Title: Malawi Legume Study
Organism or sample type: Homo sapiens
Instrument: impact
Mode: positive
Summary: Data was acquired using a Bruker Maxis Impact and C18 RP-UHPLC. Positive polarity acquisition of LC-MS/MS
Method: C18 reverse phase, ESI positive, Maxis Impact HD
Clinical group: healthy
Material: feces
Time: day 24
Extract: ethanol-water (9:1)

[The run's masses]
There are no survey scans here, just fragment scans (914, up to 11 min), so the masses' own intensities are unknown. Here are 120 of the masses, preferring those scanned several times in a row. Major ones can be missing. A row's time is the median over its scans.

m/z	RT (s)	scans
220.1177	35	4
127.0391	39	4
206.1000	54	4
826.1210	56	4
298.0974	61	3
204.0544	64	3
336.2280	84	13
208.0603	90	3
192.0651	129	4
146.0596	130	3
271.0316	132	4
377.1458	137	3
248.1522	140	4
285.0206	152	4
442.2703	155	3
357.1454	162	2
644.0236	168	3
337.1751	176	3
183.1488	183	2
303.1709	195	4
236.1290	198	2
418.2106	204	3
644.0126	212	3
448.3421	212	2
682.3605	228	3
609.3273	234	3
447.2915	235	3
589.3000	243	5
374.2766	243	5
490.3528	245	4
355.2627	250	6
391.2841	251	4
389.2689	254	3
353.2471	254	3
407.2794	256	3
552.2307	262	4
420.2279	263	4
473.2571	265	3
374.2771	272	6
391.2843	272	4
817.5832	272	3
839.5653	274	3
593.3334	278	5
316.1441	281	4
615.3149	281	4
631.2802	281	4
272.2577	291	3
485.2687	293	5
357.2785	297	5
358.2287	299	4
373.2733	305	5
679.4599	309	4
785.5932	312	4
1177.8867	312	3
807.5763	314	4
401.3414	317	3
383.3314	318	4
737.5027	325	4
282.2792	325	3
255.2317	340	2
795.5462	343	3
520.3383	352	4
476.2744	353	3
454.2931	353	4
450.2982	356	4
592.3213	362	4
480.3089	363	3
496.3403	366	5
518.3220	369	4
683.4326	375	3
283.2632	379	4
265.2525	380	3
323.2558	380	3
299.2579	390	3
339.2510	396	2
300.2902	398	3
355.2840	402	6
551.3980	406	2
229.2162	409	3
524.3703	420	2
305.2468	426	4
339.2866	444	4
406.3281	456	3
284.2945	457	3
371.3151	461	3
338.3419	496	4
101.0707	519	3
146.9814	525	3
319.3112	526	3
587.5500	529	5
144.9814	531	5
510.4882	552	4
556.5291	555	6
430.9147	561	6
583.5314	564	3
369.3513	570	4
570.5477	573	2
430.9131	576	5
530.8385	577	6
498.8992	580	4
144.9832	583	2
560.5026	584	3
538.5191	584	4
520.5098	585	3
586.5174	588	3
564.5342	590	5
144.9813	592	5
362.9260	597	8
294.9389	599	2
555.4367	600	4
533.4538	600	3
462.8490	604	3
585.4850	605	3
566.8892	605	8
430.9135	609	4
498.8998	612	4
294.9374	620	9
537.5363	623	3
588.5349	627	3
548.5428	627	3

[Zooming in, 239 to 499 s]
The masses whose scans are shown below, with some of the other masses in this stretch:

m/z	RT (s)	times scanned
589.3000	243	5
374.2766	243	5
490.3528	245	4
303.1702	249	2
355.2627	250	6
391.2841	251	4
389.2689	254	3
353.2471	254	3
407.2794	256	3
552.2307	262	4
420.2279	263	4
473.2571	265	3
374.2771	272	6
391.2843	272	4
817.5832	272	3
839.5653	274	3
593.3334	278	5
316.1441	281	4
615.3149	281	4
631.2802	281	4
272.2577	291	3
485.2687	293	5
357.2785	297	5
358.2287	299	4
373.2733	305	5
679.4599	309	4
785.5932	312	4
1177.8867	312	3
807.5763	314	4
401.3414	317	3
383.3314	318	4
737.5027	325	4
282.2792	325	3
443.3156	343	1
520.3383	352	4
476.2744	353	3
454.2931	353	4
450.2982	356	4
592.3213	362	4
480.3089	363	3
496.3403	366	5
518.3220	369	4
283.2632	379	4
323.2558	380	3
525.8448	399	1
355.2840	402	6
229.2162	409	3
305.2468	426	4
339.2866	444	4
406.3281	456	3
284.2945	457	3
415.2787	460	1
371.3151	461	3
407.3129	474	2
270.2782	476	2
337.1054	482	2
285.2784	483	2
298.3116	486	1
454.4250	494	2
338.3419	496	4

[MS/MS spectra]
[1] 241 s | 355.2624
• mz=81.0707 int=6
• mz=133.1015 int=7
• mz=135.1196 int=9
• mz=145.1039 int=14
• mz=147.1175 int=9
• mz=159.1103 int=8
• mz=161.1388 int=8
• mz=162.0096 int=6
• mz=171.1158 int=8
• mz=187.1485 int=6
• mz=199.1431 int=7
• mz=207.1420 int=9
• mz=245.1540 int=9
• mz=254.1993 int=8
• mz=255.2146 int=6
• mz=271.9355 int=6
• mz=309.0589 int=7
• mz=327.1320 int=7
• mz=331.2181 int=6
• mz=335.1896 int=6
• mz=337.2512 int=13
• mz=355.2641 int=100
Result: Best ion formula, uncertain: C24H35O2+.

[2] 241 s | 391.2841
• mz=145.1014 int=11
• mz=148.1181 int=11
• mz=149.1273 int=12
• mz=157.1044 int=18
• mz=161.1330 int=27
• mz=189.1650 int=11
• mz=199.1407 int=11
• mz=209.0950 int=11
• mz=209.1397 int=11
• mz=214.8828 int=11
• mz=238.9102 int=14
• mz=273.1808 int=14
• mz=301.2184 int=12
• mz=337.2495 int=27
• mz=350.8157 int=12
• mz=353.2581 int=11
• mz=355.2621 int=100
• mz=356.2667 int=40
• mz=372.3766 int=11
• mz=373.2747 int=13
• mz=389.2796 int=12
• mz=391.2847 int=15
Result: Ion formula C24H39O4+; adduct and structure open.

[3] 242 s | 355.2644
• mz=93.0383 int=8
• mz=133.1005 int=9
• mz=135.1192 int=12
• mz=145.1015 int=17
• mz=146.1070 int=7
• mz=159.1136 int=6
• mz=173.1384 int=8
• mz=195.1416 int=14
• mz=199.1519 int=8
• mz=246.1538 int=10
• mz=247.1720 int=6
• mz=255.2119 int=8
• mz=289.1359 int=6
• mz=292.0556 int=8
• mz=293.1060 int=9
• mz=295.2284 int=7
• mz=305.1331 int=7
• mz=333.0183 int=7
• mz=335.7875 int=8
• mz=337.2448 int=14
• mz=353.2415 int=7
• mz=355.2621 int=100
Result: Best ion formula, uncertain: C24H35O2+.

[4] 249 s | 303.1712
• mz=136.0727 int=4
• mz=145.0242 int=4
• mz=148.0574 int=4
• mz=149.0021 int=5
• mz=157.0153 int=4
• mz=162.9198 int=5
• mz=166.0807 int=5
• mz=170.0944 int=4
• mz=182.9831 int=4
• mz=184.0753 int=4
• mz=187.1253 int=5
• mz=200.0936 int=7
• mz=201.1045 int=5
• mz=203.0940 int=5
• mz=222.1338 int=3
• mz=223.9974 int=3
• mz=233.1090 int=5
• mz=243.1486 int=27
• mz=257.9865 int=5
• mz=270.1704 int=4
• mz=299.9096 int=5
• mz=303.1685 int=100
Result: Ion formula C17H23N2O3+; adduct and structure open. A better scan would help confirm this.

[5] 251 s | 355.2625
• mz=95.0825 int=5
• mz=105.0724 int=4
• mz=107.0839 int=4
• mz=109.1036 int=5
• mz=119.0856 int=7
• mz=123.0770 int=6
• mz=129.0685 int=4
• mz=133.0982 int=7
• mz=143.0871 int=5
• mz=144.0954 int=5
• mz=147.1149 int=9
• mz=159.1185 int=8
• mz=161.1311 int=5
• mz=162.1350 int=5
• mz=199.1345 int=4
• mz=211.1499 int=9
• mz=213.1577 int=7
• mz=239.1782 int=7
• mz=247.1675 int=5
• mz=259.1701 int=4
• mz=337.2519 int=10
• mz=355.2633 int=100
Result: Best ion formula, uncertain: C24H35O2+.

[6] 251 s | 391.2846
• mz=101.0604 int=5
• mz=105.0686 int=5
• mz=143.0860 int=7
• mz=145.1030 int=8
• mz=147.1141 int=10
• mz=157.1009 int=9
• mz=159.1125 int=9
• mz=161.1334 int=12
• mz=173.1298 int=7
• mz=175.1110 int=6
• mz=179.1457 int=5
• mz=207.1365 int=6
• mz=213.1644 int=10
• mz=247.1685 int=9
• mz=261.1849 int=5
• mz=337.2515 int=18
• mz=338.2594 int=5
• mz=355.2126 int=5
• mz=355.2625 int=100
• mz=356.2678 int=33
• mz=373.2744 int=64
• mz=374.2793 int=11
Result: Likely cholic acid, CC(CCC(=O)O)C1CCC2C3C(O)CC4CC(O)CCC4(C)C3CC(O)C12C or a close isomer (C24H40O5, [M+H-H2O]+).
Ranked candidates: cholic acid, CC(CCC(=O)O)C1CCC2C3C(O)CC4CC(O)CCC4(C)C3CC(O)C12C as [M+H-H2O]+: 35% | CC(CCC(=O)O)C1CCC2C3CCC4CC(O)CCC4(C)C34OC4CC12C as [M+H]+: 4% | 3beta-Hydroxy-11-oxo-5beta-cholan-24-oic Acid, CC(CCC(=O)O)C1CCC2C3CCC4CC(O)CCC4(C)C3C(=O)CC12C as [M+H]+: 4% | CC(CCC(=O)O)C1CCC2C3C(O)CC4CC(O)CCC4(C)C3C(O)CC12C as [M+H-H2O]+: 4% | 3alpha,12alpha,15alpha-Trihydroxy-5beta-cholan-24-oic Acid, CC(CCC(=O)O)C1CC(O)C2C3CCC4CC(O)CCC4(C)C3CC(O)C12C as [M+H-H2O]+: 4% | none of these: 49%
Peak assignments: m/z 373.2744 C24H37O3+ loss of H2O | m/z 355.2625 C24H35O2+ loss of 2 H2O | m/z 337.2515 C24H33O+ loss of 3 H2O | m/z 261.1849 C17H25O2+ | m/z 247.1685 C16H23O2+ | m/z 213.1644 C16H21+ | m/z 207.1365 C13H19O2+ | m/z 175.1110 C12H15O+ | m/z 161.1334 C12H17+ | m/z 157.1009 C12H13+ | m/z 143.0860 C11H11+ | m/z 101.0604 C5H9O2+

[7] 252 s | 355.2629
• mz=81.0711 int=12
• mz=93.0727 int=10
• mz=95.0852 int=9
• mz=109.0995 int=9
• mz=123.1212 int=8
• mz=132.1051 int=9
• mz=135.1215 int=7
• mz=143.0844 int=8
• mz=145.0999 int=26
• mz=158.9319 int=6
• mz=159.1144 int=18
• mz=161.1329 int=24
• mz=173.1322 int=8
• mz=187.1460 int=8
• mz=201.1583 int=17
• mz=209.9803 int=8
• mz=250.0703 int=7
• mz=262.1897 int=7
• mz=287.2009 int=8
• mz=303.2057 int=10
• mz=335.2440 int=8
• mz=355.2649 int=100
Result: Ion formula C24H35O2+; adduct and structure open.

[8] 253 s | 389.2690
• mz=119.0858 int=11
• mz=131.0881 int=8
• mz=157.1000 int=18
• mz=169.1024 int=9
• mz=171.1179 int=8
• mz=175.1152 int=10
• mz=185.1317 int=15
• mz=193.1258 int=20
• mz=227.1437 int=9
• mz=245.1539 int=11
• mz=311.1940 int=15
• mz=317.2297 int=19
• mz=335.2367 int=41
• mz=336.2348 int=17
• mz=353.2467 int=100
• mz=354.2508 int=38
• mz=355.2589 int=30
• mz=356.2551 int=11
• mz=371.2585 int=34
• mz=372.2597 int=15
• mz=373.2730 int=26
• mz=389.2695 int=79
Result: [M+H-H2O]+ of C24H38O5; best candidate, uncertain: 7-Ketodeoxycholic acid, CC(CCC(=O)O)C1CCC2C3C(=O)CC4CC(O)CCC4(C)C3CC(O)C12C.
Ranked candidates: 7-Ketodeoxycholic acid, CC(CCC(=O)O)C1CCC2C3C(=O)CC4CC(O)CCC4(C)C3CC(O)C12C as [M+H-H2O]+: 67% | CC(CCC(=O)O)C1CCC2C3=CCC4CC(O)CCC4(C)C3=CC(O)C21C as [M+H]+: 4% | none of these: 29%
Peak assignments: m/z 389.2695 precursor | m/z 371.2585 C24H35O3+ loss of H2O | m/z 353.2467 C24H33O2+ loss of 2 H2O | m/z 335.2367 C24H31O+ loss of 3 H2O | m/z 245.1539 C16H21O2+ | m/z 227.1437 C16H19O+ | m/z 185.1317 C14H17+ | m/z 171.1179 C13H15+ | m/z 169.1024 C13H13+ | m/z 157.1000 C12H13+ | m/z 119.0858 C9H11+

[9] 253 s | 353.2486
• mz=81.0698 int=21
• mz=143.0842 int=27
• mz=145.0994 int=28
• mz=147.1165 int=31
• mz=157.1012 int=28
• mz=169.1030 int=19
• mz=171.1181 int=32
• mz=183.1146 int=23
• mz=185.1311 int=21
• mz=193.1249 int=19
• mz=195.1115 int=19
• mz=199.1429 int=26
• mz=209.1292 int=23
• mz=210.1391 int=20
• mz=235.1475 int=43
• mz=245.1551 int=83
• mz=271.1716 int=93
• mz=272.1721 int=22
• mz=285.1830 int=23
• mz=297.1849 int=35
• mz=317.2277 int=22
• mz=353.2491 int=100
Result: Best ion formula, uncertain: C24H33O2+. Possibly formed in the source.
Peak assignments: m/z 353.2491 precursor | m/z 317.2277 C24H29+ loss of 2 H2O | m/z 297.1849 C20H25O2+ loss of C4H8 | m/z 285.1830 C19H25O2+ loss of C5H8 | m/z 271.1716 C18H23O2+ loss of C6H10 | m/z 245.1551 C16H21O2+ | m/z 235.1475 C18H19+ | m/z 185.1311 C14H17+ | m/z 171.1181 C13H15+ | m/z 157.1012 C12H13+ | m/z 147.1165 C11H15+ | m/z 81.0698 C6H9+

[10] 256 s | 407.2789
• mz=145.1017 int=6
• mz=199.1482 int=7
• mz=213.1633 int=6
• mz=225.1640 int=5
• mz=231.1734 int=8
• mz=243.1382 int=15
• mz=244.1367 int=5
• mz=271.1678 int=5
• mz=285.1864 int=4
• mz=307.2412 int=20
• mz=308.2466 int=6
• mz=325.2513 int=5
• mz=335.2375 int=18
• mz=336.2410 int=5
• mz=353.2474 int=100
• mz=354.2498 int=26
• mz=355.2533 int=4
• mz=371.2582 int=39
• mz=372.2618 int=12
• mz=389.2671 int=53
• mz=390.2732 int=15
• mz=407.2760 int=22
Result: Elutes with scan 8, and together they fit one molecule, C24H38O5, as [M+H-H2O]+ there and [M+H]+ here. Without that clue: Level 3: C24H38O5 | [M+H]+ | 3-alpha-7-beta-12-keto or isomer | CC(CCC(=O)O)C1CCC2C3C(O)CC4CC(O)CCC4(C)C3CC(=O)C12C.
Peak assignments: m/z 407.2760 precursor | m/z 371.2582 C24H35O3+ loss of 2 H2O | m/z 353.2474 C24H33O2+ loss of 3 H2O | m/z 335.2375 C24H31O+ | m/z 325.2513 C23H33O+ | m/z 307.2412 C23H31+ | m/z 231.1734 C16H23O+ | m/z 213.1633 C16H21+ | m/z 199.1482 C15H19+ | m/z 145.1017 C11H13+

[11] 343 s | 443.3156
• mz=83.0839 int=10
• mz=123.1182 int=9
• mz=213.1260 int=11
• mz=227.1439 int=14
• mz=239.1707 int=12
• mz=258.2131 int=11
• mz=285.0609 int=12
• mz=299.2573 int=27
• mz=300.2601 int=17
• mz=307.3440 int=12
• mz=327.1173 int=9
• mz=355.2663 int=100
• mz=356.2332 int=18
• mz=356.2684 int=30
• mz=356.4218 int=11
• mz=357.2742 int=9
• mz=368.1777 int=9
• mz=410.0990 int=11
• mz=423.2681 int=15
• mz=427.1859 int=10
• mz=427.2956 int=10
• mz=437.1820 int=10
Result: Best ion formula, uncertain: C28H43O4+.

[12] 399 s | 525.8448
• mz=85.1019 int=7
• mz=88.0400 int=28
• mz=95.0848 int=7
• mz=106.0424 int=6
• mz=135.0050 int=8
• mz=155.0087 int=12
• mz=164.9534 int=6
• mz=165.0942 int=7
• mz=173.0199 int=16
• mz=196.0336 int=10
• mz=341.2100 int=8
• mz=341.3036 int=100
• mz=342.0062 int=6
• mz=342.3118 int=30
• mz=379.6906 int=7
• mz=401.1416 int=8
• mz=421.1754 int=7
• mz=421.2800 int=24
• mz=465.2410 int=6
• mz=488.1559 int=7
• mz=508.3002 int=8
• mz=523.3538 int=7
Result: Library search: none. No formula scored well. Low-mass fragments fit 88.0400 C3H6NO2+, 85.1019 C6H13+.

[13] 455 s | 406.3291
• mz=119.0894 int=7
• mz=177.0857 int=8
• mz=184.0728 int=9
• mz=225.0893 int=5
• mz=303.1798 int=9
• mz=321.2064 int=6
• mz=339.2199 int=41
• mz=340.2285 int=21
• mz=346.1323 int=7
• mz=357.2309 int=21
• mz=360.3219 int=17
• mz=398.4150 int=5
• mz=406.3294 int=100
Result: Best ion formula, uncertain: C25H44NO3+. A better scan would help confirm this.

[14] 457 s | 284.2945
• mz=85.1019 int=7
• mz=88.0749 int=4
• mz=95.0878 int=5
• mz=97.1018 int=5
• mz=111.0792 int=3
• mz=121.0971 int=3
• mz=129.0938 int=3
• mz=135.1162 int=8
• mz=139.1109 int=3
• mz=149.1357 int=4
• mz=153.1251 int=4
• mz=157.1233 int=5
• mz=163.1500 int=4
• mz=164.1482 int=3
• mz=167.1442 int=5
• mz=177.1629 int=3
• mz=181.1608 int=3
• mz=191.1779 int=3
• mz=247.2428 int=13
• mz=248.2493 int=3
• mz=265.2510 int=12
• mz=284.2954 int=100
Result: Best ion formula, uncertain: C18H38NO+.

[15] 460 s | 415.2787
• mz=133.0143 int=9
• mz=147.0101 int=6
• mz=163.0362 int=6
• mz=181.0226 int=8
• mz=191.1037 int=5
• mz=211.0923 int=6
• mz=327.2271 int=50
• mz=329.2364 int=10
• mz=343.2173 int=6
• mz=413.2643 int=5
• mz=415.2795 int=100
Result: Best ion formula, uncertain: C24H40NaO4+. A better scan would help confirm this.
Peak assignments: m/z 415.2795 precursor | m/z 327.2271 C20H32NaO2+ loss of C4H8O2 | m/z 191.1037 C10H16NaO2+ | m/z 163.0362 C7H8NaO3+

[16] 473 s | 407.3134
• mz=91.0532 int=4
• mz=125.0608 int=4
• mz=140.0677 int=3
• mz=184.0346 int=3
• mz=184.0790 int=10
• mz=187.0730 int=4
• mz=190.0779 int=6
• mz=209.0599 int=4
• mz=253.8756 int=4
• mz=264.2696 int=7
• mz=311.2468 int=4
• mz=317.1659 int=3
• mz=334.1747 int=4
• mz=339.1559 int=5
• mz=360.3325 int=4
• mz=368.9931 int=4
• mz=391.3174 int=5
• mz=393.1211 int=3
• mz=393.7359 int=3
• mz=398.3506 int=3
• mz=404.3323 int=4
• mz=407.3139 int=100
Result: Best ion formula, uncertain: C23H44NaO4+. Another ion of the same compound would help confirm this.

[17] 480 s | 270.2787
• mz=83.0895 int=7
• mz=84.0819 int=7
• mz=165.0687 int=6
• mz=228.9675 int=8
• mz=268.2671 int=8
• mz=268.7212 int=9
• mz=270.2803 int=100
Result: Best ion formula, uncertain: C17H36NO+. A better scan would help confirm this.

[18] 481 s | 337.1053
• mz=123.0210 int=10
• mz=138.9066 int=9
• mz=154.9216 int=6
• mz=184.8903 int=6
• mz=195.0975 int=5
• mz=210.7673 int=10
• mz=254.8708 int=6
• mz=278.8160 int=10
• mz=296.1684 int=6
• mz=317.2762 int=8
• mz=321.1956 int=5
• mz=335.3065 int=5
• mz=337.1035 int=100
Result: Best ion formula, uncertain: C18H18NaO5+. A better scan would help confirm this.

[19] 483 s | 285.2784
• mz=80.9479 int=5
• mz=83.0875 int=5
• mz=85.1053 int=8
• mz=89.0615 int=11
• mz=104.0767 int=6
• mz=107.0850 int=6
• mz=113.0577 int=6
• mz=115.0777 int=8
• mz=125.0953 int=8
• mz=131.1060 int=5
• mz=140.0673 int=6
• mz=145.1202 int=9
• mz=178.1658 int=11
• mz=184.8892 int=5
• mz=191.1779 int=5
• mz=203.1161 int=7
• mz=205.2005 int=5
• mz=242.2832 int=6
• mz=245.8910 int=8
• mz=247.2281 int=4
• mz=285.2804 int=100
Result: Likely formula C18H36O2 ([M+H]+, ion C18H37O2+).

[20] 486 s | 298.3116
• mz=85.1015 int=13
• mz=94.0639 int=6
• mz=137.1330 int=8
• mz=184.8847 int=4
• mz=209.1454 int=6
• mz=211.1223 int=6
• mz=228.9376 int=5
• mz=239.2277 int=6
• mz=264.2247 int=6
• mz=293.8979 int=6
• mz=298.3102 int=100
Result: Best ion formula, uncertain: C19H40NO+.

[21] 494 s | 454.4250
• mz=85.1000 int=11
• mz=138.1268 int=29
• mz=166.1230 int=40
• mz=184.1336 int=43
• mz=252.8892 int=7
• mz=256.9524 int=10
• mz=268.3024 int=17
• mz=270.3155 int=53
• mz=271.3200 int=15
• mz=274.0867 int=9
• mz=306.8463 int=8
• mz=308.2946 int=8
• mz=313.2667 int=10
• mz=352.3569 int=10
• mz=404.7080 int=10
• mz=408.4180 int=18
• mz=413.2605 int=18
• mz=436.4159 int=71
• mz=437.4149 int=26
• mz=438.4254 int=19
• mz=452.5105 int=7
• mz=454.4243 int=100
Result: Tentatively 10-(octadecylamino)-10-oxodecanoic acid, CCCCCCCCCCCCCCCCCCNC(=O)CCCCCCCCC(=O)O or a related isomer (C28H55NO3, [M+H]+).
Peak assignments: m/z 454.4243 precursor | m/z 436.4159 C28H54NO2+ loss of H2O | m/z 408.4180 C27H54NO+ loss of CH2O2 | m/z 352.3569 C23H46NO+ | m/z 308.2946 C20H38NO+ | m/z 270.3155 C18H40N+ | m/z 184.1336 C10H18NO2+ | m/z 166.1230 C10H16NO+ | m/z 138.1268 C9H16N+ | m/z 85.1000 C6H13+

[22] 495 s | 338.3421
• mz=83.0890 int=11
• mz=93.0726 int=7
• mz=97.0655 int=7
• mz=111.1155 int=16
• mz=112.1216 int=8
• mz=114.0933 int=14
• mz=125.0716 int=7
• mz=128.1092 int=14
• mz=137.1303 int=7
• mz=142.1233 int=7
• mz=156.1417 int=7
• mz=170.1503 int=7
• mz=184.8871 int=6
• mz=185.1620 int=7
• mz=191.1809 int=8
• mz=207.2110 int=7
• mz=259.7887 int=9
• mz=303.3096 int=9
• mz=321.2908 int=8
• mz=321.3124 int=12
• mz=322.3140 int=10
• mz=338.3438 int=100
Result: Ion formula C22H44NO+; adduct and structure open.

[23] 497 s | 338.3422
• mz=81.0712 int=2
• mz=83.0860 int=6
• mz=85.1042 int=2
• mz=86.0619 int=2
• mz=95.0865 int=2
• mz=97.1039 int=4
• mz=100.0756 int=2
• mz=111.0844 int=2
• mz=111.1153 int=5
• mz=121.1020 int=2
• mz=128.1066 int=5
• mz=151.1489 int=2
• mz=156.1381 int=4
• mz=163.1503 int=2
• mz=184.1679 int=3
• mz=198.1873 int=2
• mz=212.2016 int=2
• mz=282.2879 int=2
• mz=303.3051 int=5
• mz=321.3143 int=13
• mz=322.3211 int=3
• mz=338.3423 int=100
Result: Likely formula C22H43NO ([M+H]+, ion C22H44NO+). Likely class: Fatty Acyls.
Peak assignments: m/z 338.3423 precursor | m/z 321.3143 C22H41O+ loss of NH3 | m/z 303.3051 C22H39+ loss of H2O + NH3 | m/z 212.2016 C13H26NO+ | m/z 156.1381 C9H18NO+ | m/z 151.1489 C11H19+ | m/z 128.1066 C7H14NO+ | m/z 121.1020 C9H13+ | m/z 100.0756 C5H10NO+ | m/z 95.0865 C7H11+ | m/z 83.0860 C6H11+

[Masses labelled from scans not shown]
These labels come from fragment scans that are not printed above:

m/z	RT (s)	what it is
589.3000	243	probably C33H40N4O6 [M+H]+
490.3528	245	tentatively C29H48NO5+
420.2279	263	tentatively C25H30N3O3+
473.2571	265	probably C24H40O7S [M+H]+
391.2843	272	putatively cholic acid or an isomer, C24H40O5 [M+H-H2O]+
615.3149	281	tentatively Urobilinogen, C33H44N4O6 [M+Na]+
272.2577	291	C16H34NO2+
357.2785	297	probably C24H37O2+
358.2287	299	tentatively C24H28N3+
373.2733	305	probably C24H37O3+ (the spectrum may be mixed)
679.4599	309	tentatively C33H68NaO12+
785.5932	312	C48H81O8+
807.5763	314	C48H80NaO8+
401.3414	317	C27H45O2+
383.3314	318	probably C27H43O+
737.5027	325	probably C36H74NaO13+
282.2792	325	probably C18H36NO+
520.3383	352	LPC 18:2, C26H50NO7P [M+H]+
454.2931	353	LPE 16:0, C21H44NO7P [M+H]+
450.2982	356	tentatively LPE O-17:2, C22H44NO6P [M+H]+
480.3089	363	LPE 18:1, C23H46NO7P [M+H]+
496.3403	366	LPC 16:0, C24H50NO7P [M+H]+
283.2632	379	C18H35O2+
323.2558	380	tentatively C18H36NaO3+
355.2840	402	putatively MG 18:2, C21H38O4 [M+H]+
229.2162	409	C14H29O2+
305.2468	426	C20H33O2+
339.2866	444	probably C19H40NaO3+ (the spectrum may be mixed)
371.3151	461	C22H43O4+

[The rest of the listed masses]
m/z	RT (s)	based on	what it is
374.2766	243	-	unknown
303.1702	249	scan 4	probably C17H23N2O3+
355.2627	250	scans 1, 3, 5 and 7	tentatively C24H35O2+
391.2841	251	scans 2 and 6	likely cholic acid or an isomer, C24H40O5 [M+H-H2O]+
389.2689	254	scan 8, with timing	tentatively 7-Ketodeoxycholic acid, C24H38O5 [M+H-H2O]+, though it may just be [M+H-H2O]+ of the molecule that gives 407.2794 (tentatively 3-alpha-7-beta-12-keto or an isomer)
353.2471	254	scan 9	tentatively C24H33O2+
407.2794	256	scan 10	tentatively 3-alpha-7-beta-12-keto or an isomer, C24H38O5 [M+H]+
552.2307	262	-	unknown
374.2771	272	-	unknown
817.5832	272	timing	probably [2M+H]+ of the molecule that gives 391.2843 (putatively cholic acid or an isomer)
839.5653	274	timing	probably [2M+Na]+ of the molecule that gives 391.2843 (putatively cholic acid or an isomer)
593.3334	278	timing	probably [M+H]+ of the molecule that gives 615.3149 (tentatively Urobilinogen)
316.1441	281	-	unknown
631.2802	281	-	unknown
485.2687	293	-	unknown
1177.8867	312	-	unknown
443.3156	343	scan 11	tentatively C28H43O4+
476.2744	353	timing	probably [M+Na]+ of the molecule that gives 454.2931 (LPE 16:0)
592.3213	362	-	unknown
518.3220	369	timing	probably [M+Na]+ of the molecule that gives 496.3403 (LPC 16:0)
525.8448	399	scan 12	unknown
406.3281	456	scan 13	tentatively C25H44NO3+
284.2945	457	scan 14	tentatively C18H38NO+
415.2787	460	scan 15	tentatively C24H40NaO4+
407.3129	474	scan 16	tentatively C23H44NaO4+
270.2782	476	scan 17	tentatively C17H36NO+
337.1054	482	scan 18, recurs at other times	tentatively C18H18NaO5+ (perhaps background, or a peak's tail)
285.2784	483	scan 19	probably C18H36O2 [M+H]+
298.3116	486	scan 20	tentatively C19H40NO+
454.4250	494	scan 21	tentatively 10-(octadecylamino)-10-oxodecanoic acid or an isomer, C28H55NO3 [M+H]+, usually a lab contaminant
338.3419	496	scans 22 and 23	probably C22H43NO [M+H]+

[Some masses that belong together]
- At 272 s, 3 masses probably come from one molecule, putatively cholic acid or an isomer (C24H40O5): 391.2843 [M+H-H2O]+, 817.5832 [2M+H]+ and 839.5653 [2M+Na]+.
- At 281 s, 2 masses probably come from one molecule, tentatively Urobilinogen (C33H44N4O6): 615.3149 [M+Na]+ and 593.3334 [M+H]+.
- At 353 s, 2 masses probably come from one molecule, LPE 16:0 (C21H44NO7P): 454.2931 [M+H]+ and 476.2744 [M+Na]+.
- At 366 s, 2 masses probably come from one molecule, LPC 16:0 (C24H50NO7P): 496.3403 [M+H]+ and 518.3220 [M+Na]+.